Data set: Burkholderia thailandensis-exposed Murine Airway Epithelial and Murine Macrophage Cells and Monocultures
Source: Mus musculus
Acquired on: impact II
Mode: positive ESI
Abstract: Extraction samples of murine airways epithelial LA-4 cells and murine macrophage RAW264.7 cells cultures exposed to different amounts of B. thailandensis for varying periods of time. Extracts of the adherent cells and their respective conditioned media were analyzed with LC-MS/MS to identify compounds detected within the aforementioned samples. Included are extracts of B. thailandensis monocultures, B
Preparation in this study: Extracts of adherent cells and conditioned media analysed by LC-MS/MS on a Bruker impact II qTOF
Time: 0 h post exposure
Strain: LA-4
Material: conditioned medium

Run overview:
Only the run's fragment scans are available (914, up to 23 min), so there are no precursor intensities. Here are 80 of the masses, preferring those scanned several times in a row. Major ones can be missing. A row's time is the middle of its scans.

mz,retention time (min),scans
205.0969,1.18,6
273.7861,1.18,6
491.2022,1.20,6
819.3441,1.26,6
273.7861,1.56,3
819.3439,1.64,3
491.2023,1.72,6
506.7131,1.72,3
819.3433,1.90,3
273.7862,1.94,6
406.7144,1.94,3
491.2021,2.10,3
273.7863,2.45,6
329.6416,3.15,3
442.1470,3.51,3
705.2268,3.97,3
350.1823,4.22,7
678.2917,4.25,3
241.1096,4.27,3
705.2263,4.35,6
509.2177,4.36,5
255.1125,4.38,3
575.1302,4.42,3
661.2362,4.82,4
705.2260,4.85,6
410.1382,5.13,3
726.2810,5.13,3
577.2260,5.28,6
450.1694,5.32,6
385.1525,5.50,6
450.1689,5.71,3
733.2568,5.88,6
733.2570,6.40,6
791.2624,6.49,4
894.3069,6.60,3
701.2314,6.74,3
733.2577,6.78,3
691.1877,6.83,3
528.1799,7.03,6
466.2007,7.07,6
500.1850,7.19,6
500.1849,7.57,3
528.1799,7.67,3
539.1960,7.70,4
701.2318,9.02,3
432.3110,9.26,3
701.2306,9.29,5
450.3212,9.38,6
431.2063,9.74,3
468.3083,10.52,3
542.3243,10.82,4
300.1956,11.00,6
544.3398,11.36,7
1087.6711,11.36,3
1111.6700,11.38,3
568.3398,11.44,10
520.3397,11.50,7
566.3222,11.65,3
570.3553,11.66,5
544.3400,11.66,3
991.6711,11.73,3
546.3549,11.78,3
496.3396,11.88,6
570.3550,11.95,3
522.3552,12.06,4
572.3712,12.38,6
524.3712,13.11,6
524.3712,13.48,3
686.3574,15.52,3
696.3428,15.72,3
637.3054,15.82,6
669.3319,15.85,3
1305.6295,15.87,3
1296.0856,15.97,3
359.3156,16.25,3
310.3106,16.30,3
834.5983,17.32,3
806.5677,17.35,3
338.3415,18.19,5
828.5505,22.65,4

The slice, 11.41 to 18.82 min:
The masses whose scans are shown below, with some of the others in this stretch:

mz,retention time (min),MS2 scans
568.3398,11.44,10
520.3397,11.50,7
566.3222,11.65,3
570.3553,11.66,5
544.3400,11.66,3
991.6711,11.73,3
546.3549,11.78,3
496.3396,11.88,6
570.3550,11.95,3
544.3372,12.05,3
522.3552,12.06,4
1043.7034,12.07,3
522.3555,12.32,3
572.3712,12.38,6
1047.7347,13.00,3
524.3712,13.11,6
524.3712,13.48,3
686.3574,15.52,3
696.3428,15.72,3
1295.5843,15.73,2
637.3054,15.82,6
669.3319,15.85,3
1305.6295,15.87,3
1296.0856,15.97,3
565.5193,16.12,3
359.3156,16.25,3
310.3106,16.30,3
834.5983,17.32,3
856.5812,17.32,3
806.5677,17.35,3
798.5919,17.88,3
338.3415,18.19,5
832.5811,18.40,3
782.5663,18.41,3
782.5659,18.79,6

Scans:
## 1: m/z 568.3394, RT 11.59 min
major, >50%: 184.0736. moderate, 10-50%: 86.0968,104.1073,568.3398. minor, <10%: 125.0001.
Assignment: Level 3: LPC 22:6 | C30H50NO7P | [M+H]+.
Peak formulas, by exact mass:
  568.3398 C30H51NO7P+ precursor
  184.0736 C5H15NO4P+
  125.0001 C2H6O4P+
  104.1073 C5H14NO+
  86.0968 C5H12N+

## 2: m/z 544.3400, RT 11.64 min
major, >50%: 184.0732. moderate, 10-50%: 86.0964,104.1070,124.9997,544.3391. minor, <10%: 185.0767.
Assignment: Lipid: LPC 20:4 (C28H50NO7P, [M+H]+).
Peak formulas, by exact mass:
  544.3391 C28H51NO7P+ precursor
  184.0732 C5H15NO4P+
  124.9997 C2H6O4P+
  104.1070 C5H14NO+
  86.0964 C5H12N+

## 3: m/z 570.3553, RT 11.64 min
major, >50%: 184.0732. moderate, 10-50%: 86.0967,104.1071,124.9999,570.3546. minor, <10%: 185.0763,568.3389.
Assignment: LPC 22:5, C30H52NO7P, [M+H]+; lysophosphatidylcholine by its class-specific fragments.
Peak formulas, by exact mass:
  570.3546 C30H53NO7P+ precursor
  184.0732 C5H15NO4P+
  124.9999 C2H6O4P+
  104.1071 C5H14NO+
  86.0967 C5H12N+

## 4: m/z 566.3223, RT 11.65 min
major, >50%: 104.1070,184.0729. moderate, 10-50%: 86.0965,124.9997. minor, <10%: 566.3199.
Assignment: Elutes with scan 2, and together they fit one molecule, C28H50NO7P, as [M+H]+ there and [M+Na]+ here. The ion is then C28H50NNaO7P+.
Peak formulas, by exact mass:
  566.3199 C28H50NNaO7P+ precursor
  104.1070 C5H14NO+
  86.0965 C5H12N+

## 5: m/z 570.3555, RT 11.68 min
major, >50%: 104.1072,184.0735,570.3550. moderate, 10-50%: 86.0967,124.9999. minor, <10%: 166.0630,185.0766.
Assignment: lysophosphatidylcholine; LPC 22:5; C30H52NO7P; [M+H]+.
Peak formulas, by exact mass:
  570.3550 C30H53NO7P+ precursor
  184.0735 C5H15NO4P+
  166.0630 C5H13NO3P+
  124.9999 C2H6O4P+
  104.1072 C5H14NO+
  86.0967 C5H12N+

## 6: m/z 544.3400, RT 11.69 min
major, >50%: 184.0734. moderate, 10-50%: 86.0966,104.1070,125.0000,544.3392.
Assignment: lysophosphatidylcholine; LPC 20:4; C28H50NO7P; [M+H]+.
Peak formulas, by exact mass:
  544.3392 C28H51NO7P+ precursor
  184.0734 C5H15NO4P+
  125.0000 C2H6O4P+
  104.1070 C5H14NO+
  86.0966 C5H12N+

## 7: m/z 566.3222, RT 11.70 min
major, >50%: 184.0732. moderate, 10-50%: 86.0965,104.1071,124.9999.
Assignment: Appears at about the same time as scan 2, and together they fit one molecule, C28H50NO7P, as [M+H]+ there and [M+Na]+ here. The ion is then C28H50NNaO7P+.
Peak formulas, by exact mass:
  104.1071 C5H14NO+
  86.0965 C5H12N+

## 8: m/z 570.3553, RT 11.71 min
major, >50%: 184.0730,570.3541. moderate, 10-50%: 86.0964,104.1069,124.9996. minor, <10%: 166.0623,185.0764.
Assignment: [M+H]+ of LPC 22:5, C30H52NO7P (rule-based lipid annotation).
Peak formulas, by exact mass:
  570.3541 C30H53NO7P+ precursor
  184.0730 C5H15NO4P+
  166.0623 C5H13NO3P+
  124.9996 C2H6O4P+
  104.1069 C5H14NO+
  86.0964 C5H12N+

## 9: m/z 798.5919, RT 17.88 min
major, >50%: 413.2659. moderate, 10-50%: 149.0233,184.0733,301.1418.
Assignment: Best ion formula, uncertain: C45H83NO8P+.

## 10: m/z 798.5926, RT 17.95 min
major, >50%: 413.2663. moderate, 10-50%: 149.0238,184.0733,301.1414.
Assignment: Best ion formula, uncertain: C45H83NO8P+.

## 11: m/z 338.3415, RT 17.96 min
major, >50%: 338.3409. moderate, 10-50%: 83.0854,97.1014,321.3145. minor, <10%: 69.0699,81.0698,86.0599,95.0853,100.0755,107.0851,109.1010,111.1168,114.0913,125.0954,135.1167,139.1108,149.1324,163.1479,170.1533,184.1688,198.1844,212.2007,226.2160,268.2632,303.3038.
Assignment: A weak lead: FA 22:1 amide, C22H43NO, [M+H]+. (p = 0.56).
Peak formulas, by exact mass:
  338.3409 C22H44NO+ precursor
  321.3145 C22H41O+ loss of NH3
  268.2632 C17H34NO+ loss of C5H10
  226.2160 C14H28NO+
  212.2007 C13H26NO+
  184.1688 C11H22NO+
  170.1533 C10H20NO+
  163.1479 C12H19+
  149.1324 C11H17+
  135.1167 C10H15+
  125.0954 C8H13O+
  114.0913 C6H12NO+
  111.1168 C8H15+
  109.1010 C8H13+
  107.0851 C8H11+
  100.0755 C5H10NO+
  97.1014 C7H13+
  95.0853 C7H11+
  86.0599 C4H8NO+
  83.0854 C6H11+
  81.0698 C6H9+
  69.0699 C5H9+

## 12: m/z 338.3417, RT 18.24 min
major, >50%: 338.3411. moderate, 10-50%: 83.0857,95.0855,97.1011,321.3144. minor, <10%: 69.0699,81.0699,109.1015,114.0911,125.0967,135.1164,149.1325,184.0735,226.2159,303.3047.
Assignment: A weak lead: FA 22:1 amide, C22H43NO, [M+H]+. (p = 0.55).
Peak formulas, by exact mass:
  338.3411 C22H44NO+ precursor
  303.3047 C22H39+ loss of H2O + NH3
  226.2159 C14H28NO+
  149.1325 C11H17+
  135.1164 C10H15+
  125.0967 C8H13O+
  114.0911 C6H12NO+
  109.1015 C8H13+
  97.1011 C7H13+
  95.0855 C7H11+
  83.0857 C6H11+
  81.0699 C6H9+
  69.0699 C5H9+

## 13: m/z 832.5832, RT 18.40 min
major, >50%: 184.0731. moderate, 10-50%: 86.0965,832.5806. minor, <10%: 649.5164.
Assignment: Likely formula C48H82NO8P ([M+H]+, ion C48H83NO8P+). (p = 0.78).
Peak formulas, by exact mass:
  832.5806 C48H83NO8P+ precursor
  649.5164 C36H74O7P+
  184.0731 C5H15NO4P+
  86.0965 C5H12N+

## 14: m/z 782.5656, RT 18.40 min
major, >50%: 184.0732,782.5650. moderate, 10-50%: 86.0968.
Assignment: Ion formula C42H82NNaO8P+; adduct and structure open. (p = 0.93). Likely class: Glycerophospholipids. A better scan would help confirm this.
Peak formulas, by exact mass:
  782.5650 C42H82NNaO8P+ precursor
  86.0968 C5H12N+

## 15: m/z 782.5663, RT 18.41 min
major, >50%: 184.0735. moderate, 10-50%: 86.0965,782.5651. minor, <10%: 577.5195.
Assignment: Ion formula C42H82NNaO8P+; adduct and structure open. A better scan would help confirm this. (p = 0.93).
Peak formulas, by exact mass:
  782.5651 C42H82NNaO8P+ precursor
  577.5195 C37H69O4+
  86.0965 C5H12N+

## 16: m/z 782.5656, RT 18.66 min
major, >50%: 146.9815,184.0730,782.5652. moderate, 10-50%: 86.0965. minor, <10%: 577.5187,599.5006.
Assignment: Probably PC 34:1, C42H82NO8P, as [M+Na]+. (p = 0.79).
Peak formulas, by exact mass:
  782.5652 C42H82NNaO8P+ precursor
  599.5006 C37H68NaO4+
  146.9815 C2H5NaO4P+
  86.0965 C5H12N+

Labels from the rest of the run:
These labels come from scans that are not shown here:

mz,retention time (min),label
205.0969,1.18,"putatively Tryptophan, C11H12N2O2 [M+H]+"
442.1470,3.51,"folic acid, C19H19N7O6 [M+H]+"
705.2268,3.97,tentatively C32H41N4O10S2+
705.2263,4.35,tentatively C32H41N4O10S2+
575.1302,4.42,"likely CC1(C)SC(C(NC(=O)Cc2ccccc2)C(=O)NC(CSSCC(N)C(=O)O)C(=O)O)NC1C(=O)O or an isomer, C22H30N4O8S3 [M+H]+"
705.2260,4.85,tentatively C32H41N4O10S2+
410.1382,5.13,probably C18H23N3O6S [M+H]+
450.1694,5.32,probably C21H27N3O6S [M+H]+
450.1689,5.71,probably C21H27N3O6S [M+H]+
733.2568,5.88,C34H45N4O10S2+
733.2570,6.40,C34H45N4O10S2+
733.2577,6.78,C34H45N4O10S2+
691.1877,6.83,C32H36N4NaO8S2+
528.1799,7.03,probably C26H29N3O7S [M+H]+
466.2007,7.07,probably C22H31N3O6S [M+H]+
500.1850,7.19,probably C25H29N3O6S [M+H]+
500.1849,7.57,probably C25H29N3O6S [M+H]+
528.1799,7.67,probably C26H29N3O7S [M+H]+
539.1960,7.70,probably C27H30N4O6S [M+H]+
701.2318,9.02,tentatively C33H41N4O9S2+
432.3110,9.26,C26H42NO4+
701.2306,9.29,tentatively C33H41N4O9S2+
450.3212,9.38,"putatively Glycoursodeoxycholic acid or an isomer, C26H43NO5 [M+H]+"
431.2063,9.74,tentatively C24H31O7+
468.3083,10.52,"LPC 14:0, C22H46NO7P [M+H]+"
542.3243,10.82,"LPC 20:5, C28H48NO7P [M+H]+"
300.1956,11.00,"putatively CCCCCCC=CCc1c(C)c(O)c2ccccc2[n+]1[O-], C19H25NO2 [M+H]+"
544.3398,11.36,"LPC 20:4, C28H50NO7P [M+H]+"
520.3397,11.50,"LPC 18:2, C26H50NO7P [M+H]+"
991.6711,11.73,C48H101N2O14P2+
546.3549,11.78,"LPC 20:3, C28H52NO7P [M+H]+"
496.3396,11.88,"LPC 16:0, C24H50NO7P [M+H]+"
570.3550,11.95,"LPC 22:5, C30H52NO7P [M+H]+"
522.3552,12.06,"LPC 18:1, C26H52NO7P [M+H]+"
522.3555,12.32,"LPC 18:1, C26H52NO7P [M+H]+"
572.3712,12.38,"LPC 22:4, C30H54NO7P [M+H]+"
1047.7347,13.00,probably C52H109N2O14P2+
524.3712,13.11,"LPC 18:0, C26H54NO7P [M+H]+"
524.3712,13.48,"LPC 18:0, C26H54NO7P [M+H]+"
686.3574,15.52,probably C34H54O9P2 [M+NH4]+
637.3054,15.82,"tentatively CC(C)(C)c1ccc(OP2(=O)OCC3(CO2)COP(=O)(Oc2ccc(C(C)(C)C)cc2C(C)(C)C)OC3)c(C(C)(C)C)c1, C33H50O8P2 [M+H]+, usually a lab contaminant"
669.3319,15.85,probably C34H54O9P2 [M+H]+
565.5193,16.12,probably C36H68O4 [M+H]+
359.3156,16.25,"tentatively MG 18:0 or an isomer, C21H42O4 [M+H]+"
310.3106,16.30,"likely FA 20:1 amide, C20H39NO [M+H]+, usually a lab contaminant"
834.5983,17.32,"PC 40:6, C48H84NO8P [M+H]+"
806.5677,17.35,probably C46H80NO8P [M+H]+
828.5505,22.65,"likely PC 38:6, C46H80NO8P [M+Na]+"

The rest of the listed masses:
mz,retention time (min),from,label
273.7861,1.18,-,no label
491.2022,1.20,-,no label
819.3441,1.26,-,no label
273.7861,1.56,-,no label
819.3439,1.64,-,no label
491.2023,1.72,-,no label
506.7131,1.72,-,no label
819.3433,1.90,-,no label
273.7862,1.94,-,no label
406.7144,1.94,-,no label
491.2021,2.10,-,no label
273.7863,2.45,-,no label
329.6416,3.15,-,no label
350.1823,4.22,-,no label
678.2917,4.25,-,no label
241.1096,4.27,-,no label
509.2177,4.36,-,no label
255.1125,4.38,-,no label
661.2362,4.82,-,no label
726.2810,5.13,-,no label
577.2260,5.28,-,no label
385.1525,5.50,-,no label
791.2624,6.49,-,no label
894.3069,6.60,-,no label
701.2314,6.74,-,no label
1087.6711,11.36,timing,probably [2M+H]+ of the molecule that gives 544.3398 (LPC 20:4)
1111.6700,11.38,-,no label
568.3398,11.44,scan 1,"LPC 22:6, C30H50NO7P [M+H]+"
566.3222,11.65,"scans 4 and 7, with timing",probably [M+Na]+ of the molecule that gives 544.3400 (LPC 20:4)
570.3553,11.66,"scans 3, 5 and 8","LPC 22:5, C30H52NO7P [M+H]+"
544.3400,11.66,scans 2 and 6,"LPC 20:4, C28H50NO7P [M+H]+"
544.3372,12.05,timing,probably [M+Na]+ of the molecule that gives 522.3552 (LPC 18:1)
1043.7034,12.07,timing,probably [2M+H]+ of the molecule that gives 522.3552 (LPC 18:1)
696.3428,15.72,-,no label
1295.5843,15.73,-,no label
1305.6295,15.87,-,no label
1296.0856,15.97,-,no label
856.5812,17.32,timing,probably [M+Na]+ of the molecule that gives 834.5983 (PC 40:6)
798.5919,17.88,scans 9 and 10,perhaps an isotope peak of C45H83NO8P+
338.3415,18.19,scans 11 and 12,"tentatively FA 22:1 amide, C22H43NO [M+H]+, usually a lab contaminant"
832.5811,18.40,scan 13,probably C48H82NO8P [M+H]+
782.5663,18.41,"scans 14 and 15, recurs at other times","probably C42H82NNaO8P+ (perhaps background, or a peak's tail)"
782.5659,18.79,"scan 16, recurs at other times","likely PC 34:1, C42H82NO8P [M+Na]+ (perhaps background, or a peak's tail)"

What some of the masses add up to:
- At 11.36 min, 2 masses probably come from one molecule, LPC 20:4 (C28H50NO7P): 544.3398 [M+H]+ and 1087.6711 [2M+H]+.
- At 11.66 min, 2 masses probably come from one molecule, LPC 20:4 (C28H50NO7P): 544.3400 [M+H]+ and 566.3222 [M+Na]+.
- At 12.06 min, 3 masses probably come from one molecule, LPC 18:1 (C26H52NO7P): 522.3552 [M+H]+, 544.3372 [M+Na]+ and 1043.7034 [2M+H]+.
- At 17.32 min, 2 masses probably come from one molecule, PC 40:6 (C48H84NO8P): 834.5983 [M+H]+ and 856.5812 [M+Na]+.